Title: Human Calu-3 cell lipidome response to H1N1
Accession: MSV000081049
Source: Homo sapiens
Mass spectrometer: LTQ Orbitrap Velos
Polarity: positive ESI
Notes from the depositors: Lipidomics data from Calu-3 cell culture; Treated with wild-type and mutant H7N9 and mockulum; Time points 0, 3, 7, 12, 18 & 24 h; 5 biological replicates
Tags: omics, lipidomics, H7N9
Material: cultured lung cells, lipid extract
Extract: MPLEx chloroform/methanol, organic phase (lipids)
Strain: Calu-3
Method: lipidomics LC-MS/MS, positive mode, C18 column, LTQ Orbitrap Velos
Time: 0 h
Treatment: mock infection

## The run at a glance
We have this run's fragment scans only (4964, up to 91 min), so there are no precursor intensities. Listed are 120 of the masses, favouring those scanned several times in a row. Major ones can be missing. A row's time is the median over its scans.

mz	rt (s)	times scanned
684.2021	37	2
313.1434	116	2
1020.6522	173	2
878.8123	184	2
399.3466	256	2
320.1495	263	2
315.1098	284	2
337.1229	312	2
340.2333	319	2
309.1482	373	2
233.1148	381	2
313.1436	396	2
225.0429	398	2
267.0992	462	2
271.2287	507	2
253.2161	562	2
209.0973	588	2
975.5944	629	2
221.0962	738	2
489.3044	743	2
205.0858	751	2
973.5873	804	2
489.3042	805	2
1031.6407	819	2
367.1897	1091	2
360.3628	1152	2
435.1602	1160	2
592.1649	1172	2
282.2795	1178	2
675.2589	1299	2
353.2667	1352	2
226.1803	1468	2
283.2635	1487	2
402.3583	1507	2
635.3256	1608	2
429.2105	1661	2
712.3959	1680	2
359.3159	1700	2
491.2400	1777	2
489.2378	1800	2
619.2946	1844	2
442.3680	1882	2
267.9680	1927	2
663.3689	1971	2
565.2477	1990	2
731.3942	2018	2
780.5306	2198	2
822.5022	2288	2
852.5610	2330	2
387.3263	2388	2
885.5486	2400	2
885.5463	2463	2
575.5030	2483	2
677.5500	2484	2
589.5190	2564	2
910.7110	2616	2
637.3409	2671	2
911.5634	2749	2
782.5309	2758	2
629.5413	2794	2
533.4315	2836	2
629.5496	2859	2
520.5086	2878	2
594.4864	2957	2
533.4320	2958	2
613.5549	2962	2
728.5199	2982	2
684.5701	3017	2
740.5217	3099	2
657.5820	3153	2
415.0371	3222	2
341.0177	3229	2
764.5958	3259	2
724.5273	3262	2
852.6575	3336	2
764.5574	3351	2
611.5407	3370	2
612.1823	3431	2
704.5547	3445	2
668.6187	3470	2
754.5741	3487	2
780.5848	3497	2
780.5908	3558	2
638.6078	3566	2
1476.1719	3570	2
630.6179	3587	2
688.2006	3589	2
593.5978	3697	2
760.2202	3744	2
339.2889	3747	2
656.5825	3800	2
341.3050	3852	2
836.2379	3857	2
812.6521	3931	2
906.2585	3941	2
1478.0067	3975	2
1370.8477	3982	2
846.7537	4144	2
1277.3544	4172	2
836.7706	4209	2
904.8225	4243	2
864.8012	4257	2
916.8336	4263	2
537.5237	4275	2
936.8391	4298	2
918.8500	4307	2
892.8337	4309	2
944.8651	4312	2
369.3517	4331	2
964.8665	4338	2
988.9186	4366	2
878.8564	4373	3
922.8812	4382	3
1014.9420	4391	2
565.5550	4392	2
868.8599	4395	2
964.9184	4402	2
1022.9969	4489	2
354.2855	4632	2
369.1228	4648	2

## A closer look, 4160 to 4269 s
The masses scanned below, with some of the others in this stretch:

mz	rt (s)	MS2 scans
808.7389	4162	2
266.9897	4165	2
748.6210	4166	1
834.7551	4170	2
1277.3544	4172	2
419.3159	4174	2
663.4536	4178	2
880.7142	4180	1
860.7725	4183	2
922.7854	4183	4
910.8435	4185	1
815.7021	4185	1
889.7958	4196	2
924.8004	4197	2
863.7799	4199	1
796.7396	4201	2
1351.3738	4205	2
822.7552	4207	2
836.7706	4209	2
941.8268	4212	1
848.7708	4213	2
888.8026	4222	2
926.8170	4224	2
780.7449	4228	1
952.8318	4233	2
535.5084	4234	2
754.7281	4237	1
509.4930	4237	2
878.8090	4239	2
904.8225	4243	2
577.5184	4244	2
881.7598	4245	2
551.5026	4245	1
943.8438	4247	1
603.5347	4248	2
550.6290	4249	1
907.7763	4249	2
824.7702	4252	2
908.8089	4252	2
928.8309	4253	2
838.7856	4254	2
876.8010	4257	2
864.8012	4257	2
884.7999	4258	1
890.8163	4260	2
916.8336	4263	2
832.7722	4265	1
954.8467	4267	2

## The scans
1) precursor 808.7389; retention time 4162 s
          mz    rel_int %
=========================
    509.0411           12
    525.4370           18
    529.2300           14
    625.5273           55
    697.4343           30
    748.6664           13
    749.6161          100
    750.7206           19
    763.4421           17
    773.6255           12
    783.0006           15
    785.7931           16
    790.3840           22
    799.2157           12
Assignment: Best ion formula, uncertain: C50H98NO6+. This scan alone may not settle the call.

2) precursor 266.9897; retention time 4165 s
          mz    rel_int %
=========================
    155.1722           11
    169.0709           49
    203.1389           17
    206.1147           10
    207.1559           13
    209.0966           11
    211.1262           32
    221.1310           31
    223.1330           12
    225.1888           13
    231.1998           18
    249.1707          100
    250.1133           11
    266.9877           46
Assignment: Reads as inorganic or metal-containing ion. This scan alone may not settle the call.

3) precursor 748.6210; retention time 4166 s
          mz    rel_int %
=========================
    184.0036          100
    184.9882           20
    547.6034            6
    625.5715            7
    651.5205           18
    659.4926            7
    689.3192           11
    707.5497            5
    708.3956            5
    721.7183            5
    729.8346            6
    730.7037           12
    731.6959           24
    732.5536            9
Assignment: Best ion formula, uncertain: C42H87NO7P+. This scan alone may not settle the call.

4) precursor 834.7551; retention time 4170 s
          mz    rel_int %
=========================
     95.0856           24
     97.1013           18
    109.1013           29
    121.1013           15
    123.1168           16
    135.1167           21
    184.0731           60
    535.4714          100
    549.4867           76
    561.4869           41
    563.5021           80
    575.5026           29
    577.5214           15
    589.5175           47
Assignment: [M+NH4]+ of TG 49:2, C52H96O6 (rule-based lipid annotation). Sum composition; the individual chains are not resolved.
Assigned peaks:
  589.5175 C38H69O4+
  577.5214 C37H69O4+
  575.5026 C37H67O4+
  563.5021 C36H67O4+
  561.4869 C36H65O4+
  549.4867 C35H65O4+
  535.4714 C34H63O4+
  135.1167 C10H15+
  123.1168 C9H15+
  121.1013 C9H13+
  109.1013 C8H13+
  97.1013 C7H13+
  95.0856 C7H11+

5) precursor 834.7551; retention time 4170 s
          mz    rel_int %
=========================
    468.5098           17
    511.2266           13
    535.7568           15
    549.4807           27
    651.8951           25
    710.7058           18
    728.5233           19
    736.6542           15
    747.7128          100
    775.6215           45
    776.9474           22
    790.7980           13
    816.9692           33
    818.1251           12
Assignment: Best ion formula, uncertain: C52H100NO6+.

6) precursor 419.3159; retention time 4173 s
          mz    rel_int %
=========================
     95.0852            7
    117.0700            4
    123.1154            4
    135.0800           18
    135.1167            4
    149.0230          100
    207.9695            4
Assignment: Ion C26H43O4+, likely [M+H]+ of C26H42O4; structure open. Likely class: Benzene and substituted derivatives.
Assigned peaks:
  149.0230 C8H5O3+
  135.1167 C10H15+
  135.0800 C9H11O+
  117.0700 C9H9+
  95.0852 C7H11+

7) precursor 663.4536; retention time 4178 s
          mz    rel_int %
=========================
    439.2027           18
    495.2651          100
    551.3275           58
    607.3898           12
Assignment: Tris(2,4-di-tert-butylphenyl)phosphate, C42H63O4P, [M+H]+, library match (level 2). SMILES CC(C)(C)c1ccc(OP(=O)(Oc2ccc(C(C)(C)C)cc2C(C)(C)C)Oc2ccc(C(C)(C)C)cc2C(C)(C)C)c(C(C)(C)C)c1. Belongs to Organic acids and derivatives > Organic phosphoric acids and derivatives.
Assigned peaks:
  607.3898 C38H56O4P+ (loss of C4H8)
  551.3275 C34H48O4P+
  495.2651 C30H40O4P+
  439.2027 C26H32O4P+

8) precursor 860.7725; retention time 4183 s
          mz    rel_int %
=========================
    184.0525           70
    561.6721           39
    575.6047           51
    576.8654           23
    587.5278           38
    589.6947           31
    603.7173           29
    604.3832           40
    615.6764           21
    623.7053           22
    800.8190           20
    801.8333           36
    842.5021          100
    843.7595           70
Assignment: Best ion formula, uncertain: C54H102NO6+.

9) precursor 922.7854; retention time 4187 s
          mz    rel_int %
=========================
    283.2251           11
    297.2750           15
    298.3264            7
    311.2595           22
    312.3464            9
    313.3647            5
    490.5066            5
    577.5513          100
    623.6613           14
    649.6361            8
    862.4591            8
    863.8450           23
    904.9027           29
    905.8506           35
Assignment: Best ion formula, uncertain: C59H104NO6+.

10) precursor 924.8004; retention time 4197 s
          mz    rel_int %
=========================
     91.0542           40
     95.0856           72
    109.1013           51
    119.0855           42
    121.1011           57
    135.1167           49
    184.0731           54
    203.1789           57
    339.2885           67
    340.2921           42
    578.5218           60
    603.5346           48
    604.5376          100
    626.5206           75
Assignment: triacylglycerol; TG 56:6; C59H102O6; [M+NH4]+.
Assigned peaks:
  603.5346 C39H71O4+
  339.2885 C21H39O3+
  203.1789 C15H23+
  135.1167 C10H15+
  121.1011 C9H13+
  119.0855 C9H11+
  109.1013 C8H13+
  95.0856 C7H11+
  91.0542 C7H7+

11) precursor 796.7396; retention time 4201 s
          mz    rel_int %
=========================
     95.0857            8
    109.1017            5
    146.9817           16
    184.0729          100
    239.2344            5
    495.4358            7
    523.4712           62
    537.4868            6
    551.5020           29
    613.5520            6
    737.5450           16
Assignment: triacylglycerol; TG 46:0; C49H94O6; [M+NH4]+.
Assigned peaks:
  551.5020 C35H67O4+
  537.4868 C34H65O4+
  523.4712 C33H63O4+
  109.1017 C8H13+
  95.0857 C7H11+

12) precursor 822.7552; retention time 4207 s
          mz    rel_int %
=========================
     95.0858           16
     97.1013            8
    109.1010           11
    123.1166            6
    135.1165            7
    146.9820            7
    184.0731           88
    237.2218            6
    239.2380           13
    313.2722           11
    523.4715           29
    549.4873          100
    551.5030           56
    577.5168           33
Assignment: Lipid: TG 48:1 (C51H96O6, [M+NH4]+).
Assigned peaks:
  577.5168 C37H69O4+
  551.5030 C35H67O4+
  549.4873 C35H65O4+
  523.4715 C33H63O4+
  313.2722 C19H37O3+
  239.2380 C16H31O+
  237.2218 C16H29O+
  135.1165 C10H15+
  123.1166 C9H15+
  109.1010 C8H13+
  97.1013 C7H13+
  95.0858 C7H11+

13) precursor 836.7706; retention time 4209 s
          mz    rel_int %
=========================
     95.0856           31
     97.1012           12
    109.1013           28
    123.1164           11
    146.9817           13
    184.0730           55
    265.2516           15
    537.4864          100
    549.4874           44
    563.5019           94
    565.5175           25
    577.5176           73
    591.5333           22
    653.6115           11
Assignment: Level 3: TG 49:1 | C52H98O6 | [M+NH4]+.
Assigned peaks:
  591.5333 C38H71O4+
  577.5176 C37H69O4+
  565.5175 C36H69O4+
  563.5019 C36H67O4+
  549.4874 C35H65O4+
  537.4864 C34H65O4+
  265.2516 C18H33O+
  123.1164 C9H15+
  109.1013 C8H13+
  97.1012 C7H13+
  95.0856 C7H11+

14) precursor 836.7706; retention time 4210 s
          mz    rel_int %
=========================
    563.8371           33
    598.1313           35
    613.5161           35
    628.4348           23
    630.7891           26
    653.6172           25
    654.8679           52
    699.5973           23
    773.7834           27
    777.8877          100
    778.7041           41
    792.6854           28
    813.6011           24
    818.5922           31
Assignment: Best ion formula, uncertain: C52H102NO6+.

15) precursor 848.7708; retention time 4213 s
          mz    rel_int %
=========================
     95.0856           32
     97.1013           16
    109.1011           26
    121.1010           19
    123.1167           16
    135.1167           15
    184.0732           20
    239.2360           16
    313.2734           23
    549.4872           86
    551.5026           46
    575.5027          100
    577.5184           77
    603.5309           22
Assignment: Level 3: TG 50:2 | C53H98O6 | [M+NH4]+.
Assigned peaks:
  577.5184 C37H69O4+
  575.5027 C37H67O4+
  551.5026 C35H67O4+
  549.4872 C35H65O4+
  313.2734 C19H37O3+
  239.2360 C16H31O+
  135.1167 C10H15+
  123.1167 C9H15+
  121.1010 C9H13+
  109.1011 C8H13+
  97.1013 C7H13+
  95.0856 C7H11+

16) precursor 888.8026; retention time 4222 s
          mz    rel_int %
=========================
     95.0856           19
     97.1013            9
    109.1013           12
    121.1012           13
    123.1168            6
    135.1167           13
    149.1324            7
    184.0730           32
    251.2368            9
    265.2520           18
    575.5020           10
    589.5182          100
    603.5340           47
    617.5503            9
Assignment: triacylglycerol; TG 53:3; C56H102O6; [M+NH4]+. Sum composition; the individual chains are not resolved.
Assigned peaks:
  617.5503 C40H73O4+
  603.5340 C39H71O4+
  589.5182 C38H69O4+
  575.5020 C37H67O4+
  265.2520 C18H33O+
  251.2368 C17H31O+
  149.1324 C11H17+
  135.1167 C10H15+
  123.1168 C9H15+
  121.1012 C9H13+
  109.1013 C8H13+
  97.1013 C7H13+
  95.0856 C7H11+

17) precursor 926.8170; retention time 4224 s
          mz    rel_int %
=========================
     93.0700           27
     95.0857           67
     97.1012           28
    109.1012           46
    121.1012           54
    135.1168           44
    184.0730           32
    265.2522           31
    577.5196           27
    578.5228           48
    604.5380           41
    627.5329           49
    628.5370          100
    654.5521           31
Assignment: Level 3: TG 56:5 | C59H104O6 | [M+NH4]+.
Assigned peaks:
  627.5329 C41H71O4+
  577.5196 C37H69O4+
  265.2522 C18H33O+
  135.1168 C10H15+
  121.1012 C9H13+
  109.1012 C8H13+
  97.1012 C7H13+
  95.0857 C7H11+
  93.0700 C7H9+

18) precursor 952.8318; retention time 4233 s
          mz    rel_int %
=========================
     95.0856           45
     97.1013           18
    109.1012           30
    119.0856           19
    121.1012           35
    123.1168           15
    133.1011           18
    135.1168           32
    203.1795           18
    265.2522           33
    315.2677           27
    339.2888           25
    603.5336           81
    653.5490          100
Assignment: triacylglycerol; TG 58:6; C61H106O6; [M+NH4]+. Only the total of carbons and double bonds is known.
Assigned peaks:
  653.5490 C43H73O4+
  603.5336 C39H71O4+
  339.2888 C21H39O3+
  315.2677 C22H35O+
  265.2522 C18H33O+
  203.1795 C15H23+
  135.1168 C10H15+
  133.1011 C10H13+
  123.1168 C9H15+
  121.1012 C9H13+
  119.0856 C9H11+
  109.1012 C8H13+
  97.1013 C7H13+
  95.0856 C7H11+

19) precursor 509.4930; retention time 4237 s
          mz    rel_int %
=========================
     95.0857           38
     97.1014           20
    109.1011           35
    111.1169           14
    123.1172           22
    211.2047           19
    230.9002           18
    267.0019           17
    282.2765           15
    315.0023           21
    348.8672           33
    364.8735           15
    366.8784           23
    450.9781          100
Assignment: Best ion formula, uncertain: C33H65O3+. This scan alone may not settle the call.

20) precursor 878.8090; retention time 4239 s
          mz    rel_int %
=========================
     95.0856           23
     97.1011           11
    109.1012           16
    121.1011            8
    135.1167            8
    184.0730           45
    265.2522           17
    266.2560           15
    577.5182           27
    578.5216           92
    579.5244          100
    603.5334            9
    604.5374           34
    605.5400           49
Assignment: Fragments with one fitting formula: 135.1167 C10H15+, 121.1011 C9H13+, 109.1012 C8H13+, 97.1011 C7H13+, 95.0856 C7H11+. Formula: undetermined. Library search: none.

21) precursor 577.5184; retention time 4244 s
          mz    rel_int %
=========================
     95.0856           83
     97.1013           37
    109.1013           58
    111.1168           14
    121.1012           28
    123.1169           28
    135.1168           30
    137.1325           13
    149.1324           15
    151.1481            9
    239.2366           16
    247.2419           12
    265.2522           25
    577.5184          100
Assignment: The ion is C37H69O4+. Likely class: Glycerolipids.
Assigned peaks:
  577.5184 C37H69O4+ precursor
  265.2522 C18H33O+
  247.2419 C18H31+
  239.2366 C16H31O+
  151.1481 C11H19+
  149.1324 C11H17+
  137.1325 C10H17+
  135.1168 C10H15+
  123.1169 C9H15+
  121.1012 C9H13+
  111.1168 C8H15+
  109.1013 C8H13+
  97.1013 C7H13+
  95.0856 C7H11+

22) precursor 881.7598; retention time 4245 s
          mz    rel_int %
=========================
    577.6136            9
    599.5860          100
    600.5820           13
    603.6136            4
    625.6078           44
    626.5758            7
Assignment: Best ion formula, uncertain: C57H101O6+. This scan alone may not settle the call.

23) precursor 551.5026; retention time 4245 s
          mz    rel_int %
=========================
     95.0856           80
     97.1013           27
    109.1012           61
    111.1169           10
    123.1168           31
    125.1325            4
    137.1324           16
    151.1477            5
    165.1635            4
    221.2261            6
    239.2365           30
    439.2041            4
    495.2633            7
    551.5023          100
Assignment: The ion is C35H67O4+. Likely class: Glycerolipids.
Assigned peaks:
  551.5023 C35H67O4+ precursor
  239.2365 C16H31O+
  221.2261 C16H29+
  165.1635 C12H21+
  151.1477 C11H19+
  137.1324 C10H17+
  125.1325 C9H17+
  123.1168 C9H15+
  111.1169 C8H15+
  109.1012 C8H13+
  97.1013 C7H13+
  95.0856 C7H11+

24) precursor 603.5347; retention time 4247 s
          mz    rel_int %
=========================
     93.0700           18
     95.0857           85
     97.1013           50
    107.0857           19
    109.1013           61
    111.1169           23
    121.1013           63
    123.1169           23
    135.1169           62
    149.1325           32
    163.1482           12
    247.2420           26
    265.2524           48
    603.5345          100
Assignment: The ion is C39H71O4+. Likely class: Glycerolipids.
Assigned peaks:
  603.5345 C39H71O4+ precursor
  265.2524 C18H33O+
  247.2420 C18H31+
  163.1482 C12H19+
  149.1325 C11H17+
  135.1169 C10H15+
  123.1169 C9H15+
  121.1013 C9H13+
  111.1169 C8H15+
  109.1013 C8H13+
  107.0857 C8H11+
  97.1013 C7H13+
  95.0857 C7H11+
  93.0700 C7H9+

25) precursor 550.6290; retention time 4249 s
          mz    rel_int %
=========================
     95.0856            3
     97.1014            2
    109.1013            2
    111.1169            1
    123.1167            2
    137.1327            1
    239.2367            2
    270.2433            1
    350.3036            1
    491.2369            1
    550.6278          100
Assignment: Fragments with one fitting formula: 137.1327 C10H17+, 123.1167 C9H15+, 111.1169 C8H15+, 109.1013 C8H13+, 97.1014 C7H13+, 95.0856 C7H11+. Formula: undetermined. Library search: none.

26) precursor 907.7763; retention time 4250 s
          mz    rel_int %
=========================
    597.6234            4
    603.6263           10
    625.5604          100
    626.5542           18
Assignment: Best ion formula, uncertain: C57H104NaO6+. This ion alone may not settle the call.

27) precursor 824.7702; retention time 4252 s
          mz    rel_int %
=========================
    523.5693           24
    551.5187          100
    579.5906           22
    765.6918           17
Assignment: Best ion formula, uncertain: C51H102NO6+. Some main peaks are unassigned, so the spectrum may be mixed.

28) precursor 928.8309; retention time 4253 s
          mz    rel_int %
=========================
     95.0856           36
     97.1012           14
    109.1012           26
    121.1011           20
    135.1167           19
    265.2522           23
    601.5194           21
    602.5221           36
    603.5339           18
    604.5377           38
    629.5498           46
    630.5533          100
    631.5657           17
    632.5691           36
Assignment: triacylglycerol; TG 56:4; C59H106O6; [M+NH4]+.
Assigned peaks:
  631.5657 C41H75O4+
  629.5498 C41H73O4+
  603.5339 C39H71O4+
  601.5194 C39H69O4+
  265.2522 C18H33O+
  135.1167 C10H15+
  121.1011 C9H13+
  109.1012 C8H13+
  97.1012 C7H13+
  95.0856 C7H11+

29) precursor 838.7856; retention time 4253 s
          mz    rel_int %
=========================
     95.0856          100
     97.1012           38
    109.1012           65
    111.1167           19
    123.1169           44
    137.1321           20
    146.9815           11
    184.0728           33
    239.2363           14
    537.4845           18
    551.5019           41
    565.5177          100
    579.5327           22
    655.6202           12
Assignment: Level 3: TG 49:0 | C52H100O6 | [M+NH4]+. Sum composition; the individual chains are not resolved.
Assigned peaks:
  655.6202 C41H83O5+
  579.5327 C37H71O4+
  565.5177 C36H69O4+
  551.5019 C35H67O4+
  239.2363 C16H31O+
  137.1321 C10H17+
  123.1169 C9H15+
  111.1167 C8H15+
  109.1012 C8H13+
  97.1012 C7H13+
  95.0856 C7H11+

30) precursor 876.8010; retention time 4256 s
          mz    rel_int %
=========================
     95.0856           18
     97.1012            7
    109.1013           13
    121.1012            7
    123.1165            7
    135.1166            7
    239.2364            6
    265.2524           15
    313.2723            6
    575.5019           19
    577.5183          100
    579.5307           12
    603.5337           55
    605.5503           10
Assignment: Level 3: TG 52:2 | C55H102O6 | [M+NH4]+.
Assigned peaks:
  605.5503 C39H73O4+
  603.5337 C39H71O4+
  577.5183 C37H69O4+
  575.5019 C37H67O4+
  313.2723 C19H37O3+
  265.2524 C18H33O+
  239.2364 C16H31O+
  135.1166 C10H15+
  123.1165 C9H15+
  121.1012 C9H13+
  109.1013 C8H13+
  97.1012 C7H13+
  95.0856 C7H11+

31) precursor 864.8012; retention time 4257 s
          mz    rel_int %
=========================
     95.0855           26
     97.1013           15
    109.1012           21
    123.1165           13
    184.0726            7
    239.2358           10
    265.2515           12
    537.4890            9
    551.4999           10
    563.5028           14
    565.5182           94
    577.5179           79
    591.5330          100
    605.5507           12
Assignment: Level 3: TG 51:1 | C54H102O6 | [M+NH4]+.
Assigned peaks:
  605.5507 C39H73O4+
  591.5330 C38H71O4+
  577.5179 C37H69O4+
  565.5182 C36H69O4+
  563.5028 C36H67O4+
  537.4890 C34H65O4+
  265.2515 C18H33O+
  239.2358 C16H31O+
  123.1165 C9H15+
  109.1012 C8H13+
  97.1013 C7H13+
  95.0855 C7H11+

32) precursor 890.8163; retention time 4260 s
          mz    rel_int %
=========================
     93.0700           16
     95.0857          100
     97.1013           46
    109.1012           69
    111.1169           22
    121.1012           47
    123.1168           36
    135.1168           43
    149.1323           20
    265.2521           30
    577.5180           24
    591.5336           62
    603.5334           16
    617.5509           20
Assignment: Level 3: TG 53:2 | C56H104O6 | [M+NH4]+.
Assigned peaks:
  617.5509 C40H73O4+
  603.5334 C39H71O4+
  591.5336 C38H71O4+
  577.5180 C37H69O4+
  265.2521 C18H33O+
  149.1323 C11H17+
  135.1168 C10H15+
  123.1168 C9H15+
  121.1012 C9H13+
  111.1169 C8H15+
  109.1012 C8H13+
  97.1013 C7H13+
  95.0857 C7H11+
  93.0700 C7H9+

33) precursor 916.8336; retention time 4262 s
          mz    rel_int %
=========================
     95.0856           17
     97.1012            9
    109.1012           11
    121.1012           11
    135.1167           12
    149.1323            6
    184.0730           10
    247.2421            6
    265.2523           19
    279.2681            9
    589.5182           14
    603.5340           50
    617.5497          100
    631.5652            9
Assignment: [M+NH4]+ of TG 55:3, C58H106O6 (rule-based lipid annotation).
Assigned peaks:
  631.5652 C41H75O4+
  617.5497 C40H73O4+
  603.5340 C39H71O4+
  589.5182 C38H69O4+
  279.2681 C19H35O+
  265.2523 C18H33O+
  247.2421 C18H31+
  149.1323 C11H17+
  135.1167 C10H15+
  121.1012 C9H13+
  109.1012 C8H13+
  97.1012 C7H13+
  95.0856 C7H11+

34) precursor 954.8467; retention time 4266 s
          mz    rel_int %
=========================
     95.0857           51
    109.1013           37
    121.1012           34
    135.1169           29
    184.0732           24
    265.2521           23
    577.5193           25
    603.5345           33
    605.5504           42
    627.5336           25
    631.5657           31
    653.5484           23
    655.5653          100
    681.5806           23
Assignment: Level 3: TG 58:5 | C61H108O6 | [M+NH4]+.
Assigned peaks:
  681.5806 C45H77O4+
  655.5653 C43H75O4+
  653.5484 C43H73O4+
  631.5657 C41H75O4+
  627.5336 C41H71O4+
  605.5504 C39H73O4+
  603.5345 C39H71O4+
  577.5193 C37H69O4+
  265.2521 C18H33O+
  135.1169 C10H15+
  121.1012 C9H13+
  109.1013 C8H13+
  95.0857 C7H11+

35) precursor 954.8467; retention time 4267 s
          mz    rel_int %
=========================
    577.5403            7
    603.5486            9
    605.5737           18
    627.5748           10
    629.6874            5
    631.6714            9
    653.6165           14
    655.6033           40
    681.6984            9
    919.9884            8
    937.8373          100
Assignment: Best ion formula, uncertain: C61H112NO6+.

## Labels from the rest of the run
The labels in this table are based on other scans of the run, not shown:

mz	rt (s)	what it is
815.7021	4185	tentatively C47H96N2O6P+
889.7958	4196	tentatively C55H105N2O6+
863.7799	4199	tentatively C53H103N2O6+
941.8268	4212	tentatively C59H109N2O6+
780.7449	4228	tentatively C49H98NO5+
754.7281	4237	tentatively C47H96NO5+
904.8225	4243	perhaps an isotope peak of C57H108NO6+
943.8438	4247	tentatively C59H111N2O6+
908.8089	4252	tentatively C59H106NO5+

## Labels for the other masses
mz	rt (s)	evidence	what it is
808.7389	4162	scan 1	tentatively C50H98NO6+
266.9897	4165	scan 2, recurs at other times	probably an inorganic or metal-containing ion (perhaps background, or a peak's tail)
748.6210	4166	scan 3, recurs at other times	tentatively C42H87NO7P+ (perhaps background, or a peak's tail)
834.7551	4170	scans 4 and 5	TG 49:2, C52H96O6 [M+NH4]+
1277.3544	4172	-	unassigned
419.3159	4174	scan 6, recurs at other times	probably C26H42O4 [M+H]+ (perhaps background, or a peak's tail)
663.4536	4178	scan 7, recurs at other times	putatively Tris(2,4-di-tert-butylphenyl)phosphate, C42H63O4P [M+H]+, usually a lab contaminant (perhaps background, or a peak's tail)
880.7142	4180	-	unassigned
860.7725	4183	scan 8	tentatively C54H102NO6+
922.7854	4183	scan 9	tentatively C59H104NO6+
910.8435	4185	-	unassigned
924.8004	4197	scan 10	TG 56:6, C59H102O6 [M+NH4]+
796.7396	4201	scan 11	TG 46:0, C49H94O6 [M+NH4]+
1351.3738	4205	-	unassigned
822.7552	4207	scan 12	TG 48:1, C51H96O6 [M+NH4]+
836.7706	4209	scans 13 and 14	TG 49:1, C52H98O6 [M+NH4]+
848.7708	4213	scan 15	TG 50:2, C53H98O6 [M+NH4]+
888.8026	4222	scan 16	TG 53:3, C56H102O6 [M+NH4]+
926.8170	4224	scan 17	TG 56:5, C59H104O6 [M+NH4]+
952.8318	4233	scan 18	TG 58:6, C61H106O6 [M+NH4]+
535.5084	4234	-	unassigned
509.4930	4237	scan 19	tentatively C33H65O3+
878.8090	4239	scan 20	unassigned
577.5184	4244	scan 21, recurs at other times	C37H69O4+ (perhaps background, or a peak's tail)
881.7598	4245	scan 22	tentatively C57H101O6+
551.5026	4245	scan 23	C35H67O4+
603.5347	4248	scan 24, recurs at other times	C39H71O4+ (perhaps background, or a peak's tail)
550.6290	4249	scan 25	unassigned
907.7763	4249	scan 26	tentatively C57H104NaO6+
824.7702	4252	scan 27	tentatively C51H102NO6+ (the spectrum may be mixed)
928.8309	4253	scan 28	TG 56:4, C59H106O6 [M+NH4]+
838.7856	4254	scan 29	TG 49:0, C52H100O6 [M+NH4]+
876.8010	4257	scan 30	TG 52:2, C55H102O6 [M+NH4]+
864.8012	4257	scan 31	TG 51:1, C54H102O6 [M+NH4]+
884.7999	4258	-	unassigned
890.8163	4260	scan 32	TG 53:2, C56H104O6 [M+NH4]+
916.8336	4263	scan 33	TG 55:3, C58H106O6 [M+NH4]+
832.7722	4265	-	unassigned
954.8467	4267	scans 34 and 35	TG 58:5, C61H108O6 [M+NH4]+